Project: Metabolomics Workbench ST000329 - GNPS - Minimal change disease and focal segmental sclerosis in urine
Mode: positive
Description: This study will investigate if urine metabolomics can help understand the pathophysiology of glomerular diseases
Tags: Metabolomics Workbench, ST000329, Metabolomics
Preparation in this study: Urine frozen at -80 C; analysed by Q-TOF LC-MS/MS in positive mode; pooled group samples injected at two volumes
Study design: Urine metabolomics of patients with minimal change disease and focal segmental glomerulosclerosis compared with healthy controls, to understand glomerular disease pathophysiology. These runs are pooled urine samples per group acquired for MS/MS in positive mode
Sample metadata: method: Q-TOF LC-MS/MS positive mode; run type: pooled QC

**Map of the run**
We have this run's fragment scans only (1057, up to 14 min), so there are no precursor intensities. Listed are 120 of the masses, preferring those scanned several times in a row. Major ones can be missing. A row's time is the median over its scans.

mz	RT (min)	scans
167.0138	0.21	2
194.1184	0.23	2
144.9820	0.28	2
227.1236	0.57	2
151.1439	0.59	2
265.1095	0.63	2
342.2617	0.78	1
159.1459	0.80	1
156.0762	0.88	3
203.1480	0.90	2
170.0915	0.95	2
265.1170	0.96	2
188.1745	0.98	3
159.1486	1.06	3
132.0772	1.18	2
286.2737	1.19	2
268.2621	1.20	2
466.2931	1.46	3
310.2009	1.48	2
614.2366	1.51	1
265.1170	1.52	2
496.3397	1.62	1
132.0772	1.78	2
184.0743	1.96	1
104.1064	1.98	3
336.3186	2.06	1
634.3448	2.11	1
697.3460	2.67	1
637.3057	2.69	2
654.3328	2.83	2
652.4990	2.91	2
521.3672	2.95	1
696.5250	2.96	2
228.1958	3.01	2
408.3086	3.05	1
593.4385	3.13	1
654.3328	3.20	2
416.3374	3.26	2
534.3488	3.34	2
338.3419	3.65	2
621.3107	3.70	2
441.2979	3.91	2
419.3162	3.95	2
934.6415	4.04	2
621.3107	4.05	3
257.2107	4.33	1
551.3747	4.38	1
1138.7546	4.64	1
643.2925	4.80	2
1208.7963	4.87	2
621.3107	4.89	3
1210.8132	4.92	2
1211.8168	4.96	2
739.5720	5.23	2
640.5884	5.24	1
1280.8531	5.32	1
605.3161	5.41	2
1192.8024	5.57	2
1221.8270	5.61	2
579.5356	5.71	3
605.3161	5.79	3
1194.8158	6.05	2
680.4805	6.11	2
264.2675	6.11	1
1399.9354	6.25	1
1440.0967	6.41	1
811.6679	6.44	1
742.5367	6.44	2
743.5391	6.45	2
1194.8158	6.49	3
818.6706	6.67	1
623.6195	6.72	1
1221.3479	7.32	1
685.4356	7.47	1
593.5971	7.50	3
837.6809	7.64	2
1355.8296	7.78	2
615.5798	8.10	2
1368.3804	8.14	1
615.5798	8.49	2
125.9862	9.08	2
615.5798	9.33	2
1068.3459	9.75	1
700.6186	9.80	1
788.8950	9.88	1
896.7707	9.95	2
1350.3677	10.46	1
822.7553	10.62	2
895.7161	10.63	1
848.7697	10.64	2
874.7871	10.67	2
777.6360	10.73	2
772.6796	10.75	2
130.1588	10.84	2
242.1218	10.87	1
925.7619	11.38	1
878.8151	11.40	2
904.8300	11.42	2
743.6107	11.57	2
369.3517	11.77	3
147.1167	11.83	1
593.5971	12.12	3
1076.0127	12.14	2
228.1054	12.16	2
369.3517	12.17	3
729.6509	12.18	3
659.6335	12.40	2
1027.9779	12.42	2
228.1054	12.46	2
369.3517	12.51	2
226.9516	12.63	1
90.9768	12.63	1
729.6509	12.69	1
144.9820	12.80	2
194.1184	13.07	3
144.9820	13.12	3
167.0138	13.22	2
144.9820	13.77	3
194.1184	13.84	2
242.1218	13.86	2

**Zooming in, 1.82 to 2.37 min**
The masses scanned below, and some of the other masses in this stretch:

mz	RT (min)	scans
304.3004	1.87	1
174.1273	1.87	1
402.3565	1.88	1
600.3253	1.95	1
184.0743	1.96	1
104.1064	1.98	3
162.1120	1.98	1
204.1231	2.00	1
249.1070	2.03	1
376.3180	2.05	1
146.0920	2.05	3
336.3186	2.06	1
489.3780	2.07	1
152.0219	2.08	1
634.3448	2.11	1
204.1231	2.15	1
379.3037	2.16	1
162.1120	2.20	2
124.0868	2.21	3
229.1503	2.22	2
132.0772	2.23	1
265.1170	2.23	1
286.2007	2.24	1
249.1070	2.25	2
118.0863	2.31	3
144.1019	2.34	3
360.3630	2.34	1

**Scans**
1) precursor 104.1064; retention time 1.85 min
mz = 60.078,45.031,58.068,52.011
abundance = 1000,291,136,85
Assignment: Ion formula C5H14NO+; adduct and structure open. Some main peaks are unassigned, so the spectrum may be mixed.

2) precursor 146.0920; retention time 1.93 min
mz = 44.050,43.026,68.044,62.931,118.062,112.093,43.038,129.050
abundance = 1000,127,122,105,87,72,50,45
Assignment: C5H12N3O2+; most likely C5H11N3O2 as [M+H]+. No structure assigned. A better scan would help confirm this.
Peaks:
- 44.050 C2H6N+ loss of C3H6N2O2

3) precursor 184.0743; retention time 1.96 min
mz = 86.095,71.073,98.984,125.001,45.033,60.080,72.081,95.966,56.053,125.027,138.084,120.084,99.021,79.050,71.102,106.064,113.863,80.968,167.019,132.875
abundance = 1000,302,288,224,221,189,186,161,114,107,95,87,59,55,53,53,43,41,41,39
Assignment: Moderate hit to Phosphocholine, C[N+](C)(C)CCOP(=O)([O-])O; C5H14NO4P as [M+H]+. The formula is firmer than the structure. Compound class: Organonitrogen compounds.
Peaks:
- 125.001 C2H6O4P+ loss of C3H9N
- 98.984 H4O4P+ loss of C5H11N
- 86.095 C5H12N+ loss of H3PO4
- 60.080 C3H10N+ loss of C2H5O4P
- 45.033 C2H5O+ loss of C3H10NO3P

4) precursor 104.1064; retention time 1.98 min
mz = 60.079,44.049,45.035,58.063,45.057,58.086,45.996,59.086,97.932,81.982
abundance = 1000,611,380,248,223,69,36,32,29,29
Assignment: Ion formula probably C5H14NO+. A better scan would help confirm this. Some main peaks are unassigned, so the spectrum may be mixed.

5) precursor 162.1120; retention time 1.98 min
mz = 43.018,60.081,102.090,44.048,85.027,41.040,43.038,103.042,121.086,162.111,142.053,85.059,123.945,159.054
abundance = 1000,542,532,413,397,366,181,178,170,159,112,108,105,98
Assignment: Ion formula C7H16NO3+; adduct and structure open.
Peaks:
- 162.111 C7H16NO3+ precursor
- 121.086 C5H13O3+ loss of C2H3N
- 102.090 C5H12NO+ loss of C2H4O2
- 85.027 C4H5O2+
- 60.081 C3H10N+ loss of C4H6O3
- 43.018 C2H3O+ loss of C5H13NO2

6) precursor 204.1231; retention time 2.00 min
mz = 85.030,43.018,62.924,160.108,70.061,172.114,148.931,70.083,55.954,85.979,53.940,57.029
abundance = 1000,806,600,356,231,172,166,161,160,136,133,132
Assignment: Ion formula C9H18NO4+; adduct and structure open.

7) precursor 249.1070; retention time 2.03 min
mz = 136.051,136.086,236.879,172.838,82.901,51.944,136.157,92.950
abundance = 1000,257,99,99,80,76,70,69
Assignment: [2M+Na]+ of C4H7N3O; best candidate, uncertain: Creatinine, CN1CC(=O)NC1=N. This ion alone may not settle the call.
Peaks:
- 136.086 C7H10N3+ loss of CH4N3NaO2

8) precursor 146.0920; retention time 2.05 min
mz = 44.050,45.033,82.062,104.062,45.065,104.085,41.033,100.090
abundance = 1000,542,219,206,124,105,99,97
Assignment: C5H12N3O2+; most likely C5H11N3O2 as [M+H]+. No structure assigned.
Peaks:
- 45.033 C2H5O+ loss of C3H7N3O
- 44.050 C2H6N+ loss of C3H6N2O2

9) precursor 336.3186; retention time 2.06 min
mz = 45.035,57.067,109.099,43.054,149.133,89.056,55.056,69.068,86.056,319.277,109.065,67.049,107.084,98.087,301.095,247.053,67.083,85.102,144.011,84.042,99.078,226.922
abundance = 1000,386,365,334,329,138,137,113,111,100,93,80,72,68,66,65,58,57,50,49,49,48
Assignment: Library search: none. No formula scored well. Low-mass fragments fit 109.065 C7H9O+, 45.035 C2H5O+, 43.054 C3H7+.

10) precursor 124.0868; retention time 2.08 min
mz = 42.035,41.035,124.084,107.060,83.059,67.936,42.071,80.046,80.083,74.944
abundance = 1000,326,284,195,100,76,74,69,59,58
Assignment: Ion formula C6H10N3+; adduct and structure open. A better scan would help confirm this.

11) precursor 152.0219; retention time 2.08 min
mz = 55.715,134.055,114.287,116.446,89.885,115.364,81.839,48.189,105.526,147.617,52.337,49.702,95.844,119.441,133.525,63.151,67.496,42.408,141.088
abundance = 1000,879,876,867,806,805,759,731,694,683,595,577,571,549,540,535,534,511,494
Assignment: Ion formula probably C4H7KN3O+. This ion alone may not settle the call. Some main peaks are unassigned, so the spectrum may be mixed.

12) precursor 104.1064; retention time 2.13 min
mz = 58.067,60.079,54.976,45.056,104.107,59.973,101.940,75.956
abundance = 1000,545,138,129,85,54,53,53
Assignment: Ion formula C5H14NO+; adduct and structure open. Some main peaks are unassigned, so the spectrum may be mixed.

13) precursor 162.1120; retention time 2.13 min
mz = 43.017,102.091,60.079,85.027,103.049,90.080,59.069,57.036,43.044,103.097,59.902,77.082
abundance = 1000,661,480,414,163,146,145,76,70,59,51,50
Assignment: Ion formula C7H16NO3+; adduct and structure open. A better scan would help confirm this.
Peaks:
- 102.091 C5H12NO+ loss of C2H4O2
- 85.027 C4H5O2+
- 43.017 C2H3O+ loss of C5H13NO2

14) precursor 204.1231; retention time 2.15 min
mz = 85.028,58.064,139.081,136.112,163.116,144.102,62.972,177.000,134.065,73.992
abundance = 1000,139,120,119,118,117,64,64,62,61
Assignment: Ion formula C9H18NO4+; adduct and structure open.
Peaks:
- 144.102 C7H14NO2+ loss of C2H4O2
- 85.028 C4H5O2+ loss of C5H13NO2
- 58.064 C3H8N+ loss of C6H10O4

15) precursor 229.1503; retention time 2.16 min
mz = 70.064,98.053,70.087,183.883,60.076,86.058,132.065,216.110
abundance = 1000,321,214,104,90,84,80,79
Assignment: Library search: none. No formula scored well.

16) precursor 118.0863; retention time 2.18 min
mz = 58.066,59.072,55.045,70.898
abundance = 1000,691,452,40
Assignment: Ion formula C5H12NO2+; adduct and structure open. Likely class: Carboxylic acids and derivatives.
Peaks:
- 58.066 C3H8N+ loss of C2H4O2

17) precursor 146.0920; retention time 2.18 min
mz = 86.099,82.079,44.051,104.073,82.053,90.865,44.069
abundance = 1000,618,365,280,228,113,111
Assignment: Ion formula C5H12N3O2+; adduct and structure open. A better scan would help confirm this. Some main peaks are unassigned, so the spectrum may be mixed.

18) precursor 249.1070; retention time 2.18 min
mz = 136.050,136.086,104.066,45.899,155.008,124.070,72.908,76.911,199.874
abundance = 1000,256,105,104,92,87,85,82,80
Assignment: Ion formula probably C8H14N6NaO2+. This ion alone may not settle the call.
Peaks:
- 136.086 C7H10N3+ loss of CH4N3NaO2
- 136.050 C6H6N3O+ loss of C2H8N3NaO

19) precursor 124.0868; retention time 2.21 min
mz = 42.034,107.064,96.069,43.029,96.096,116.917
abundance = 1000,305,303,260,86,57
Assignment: C6H10N3+; most likely C6H9N3 as [M+H]+. No structure assigned.
Peaks:
- 42.034 C2H4N+ loss of C4H6N2
Candidates for C6H9N3 [M+H]+, with the chance of each:
- benzene-1,3,5-triamine, Nc1cc(N)cc(N)c1 (0.44)
- benzene-1,2,4-triamine, Nc1ccc(N)c(N)c1 (0.06)
- none of these (0.50)

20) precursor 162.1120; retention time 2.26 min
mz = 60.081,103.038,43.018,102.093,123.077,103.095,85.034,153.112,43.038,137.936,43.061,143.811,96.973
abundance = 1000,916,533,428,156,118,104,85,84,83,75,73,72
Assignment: Ion formula C7H16NO3+; adduct and structure open.
Peaks:
- 103.038 C4H7O3+ loss of C3H9N
- 60.081 C3H10N+ loss of C4H6O3
- 43.018 C2H3O+ loss of C5H13NO2

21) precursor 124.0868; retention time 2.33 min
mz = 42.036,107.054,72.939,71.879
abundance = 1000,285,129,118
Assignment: C6H10N3+; most likely C6H9N3 as [M+H]+. No structure assigned. Some main peaks are unassigned, so the spectrum may be mixed.

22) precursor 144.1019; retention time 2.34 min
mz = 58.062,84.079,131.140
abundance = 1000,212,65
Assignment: Ion formula probably C7H14NO2+. This ion alone may not settle the call. Some main peaks are unassigned, so the spectrum may be mixed.

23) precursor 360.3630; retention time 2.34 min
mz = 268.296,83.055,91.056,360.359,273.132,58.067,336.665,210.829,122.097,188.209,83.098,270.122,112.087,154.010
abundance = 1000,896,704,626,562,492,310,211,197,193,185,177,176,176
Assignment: Ion formula C25H46N+; adduct and structure open. Some main peaks are unassigned, so the spectrum may be mixed.

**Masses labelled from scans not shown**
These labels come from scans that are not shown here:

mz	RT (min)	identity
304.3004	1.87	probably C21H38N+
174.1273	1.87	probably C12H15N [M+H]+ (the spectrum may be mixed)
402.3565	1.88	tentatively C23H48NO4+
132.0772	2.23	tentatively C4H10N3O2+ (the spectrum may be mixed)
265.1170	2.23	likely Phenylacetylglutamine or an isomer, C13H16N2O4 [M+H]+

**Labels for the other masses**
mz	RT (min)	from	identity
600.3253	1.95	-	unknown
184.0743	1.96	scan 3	tentatively Phosphocholine or an isomer, C5H14NO4P [M+H]+
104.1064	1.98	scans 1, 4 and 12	probably C5H14NO+ (the spectrum may be mixed)
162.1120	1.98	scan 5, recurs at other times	C7H16NO3+ (perhaps background, or a peak's tail)
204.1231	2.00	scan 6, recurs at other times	probably C9H18NO4+ (perhaps background, or a peak's tail)
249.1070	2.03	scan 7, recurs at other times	tentatively Creatinine, C4H7N3O [2M+Na]+ (perhaps background, or a peak's tail)
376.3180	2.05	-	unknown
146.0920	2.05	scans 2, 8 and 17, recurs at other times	probably C5H11N3O2 [M+H]+ (perhaps background, or a peak's tail)
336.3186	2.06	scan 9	unknown
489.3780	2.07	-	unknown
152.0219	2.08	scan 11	tentatively C4H7KN3O+ (the spectrum may be mixed)
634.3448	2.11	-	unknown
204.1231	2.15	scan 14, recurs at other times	C9H18NO4+ (perhaps background, or a peak's tail)
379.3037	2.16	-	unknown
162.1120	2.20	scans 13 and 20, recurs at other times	probably C7H16NO3+ (perhaps background, or a peak's tail)
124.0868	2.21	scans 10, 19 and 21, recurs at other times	probably C6H9N3 [M+H]+ (perhaps background, or a peak's tail)
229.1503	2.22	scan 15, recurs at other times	unknown (perhaps background, or a peak's tail)
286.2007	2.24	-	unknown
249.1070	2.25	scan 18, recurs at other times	tentatively C8H14N6NaO2+ (perhaps background, or a peak's tail)
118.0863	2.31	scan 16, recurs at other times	C5H12NO2+ (perhaps background, or a peak's tail)
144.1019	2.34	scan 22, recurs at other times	tentatively C7H14NO2+ (the spectrum may be mixed) (perhaps background, or a peak's tail)
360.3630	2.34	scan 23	probably C25H46N+ (the spectrum may be mixed)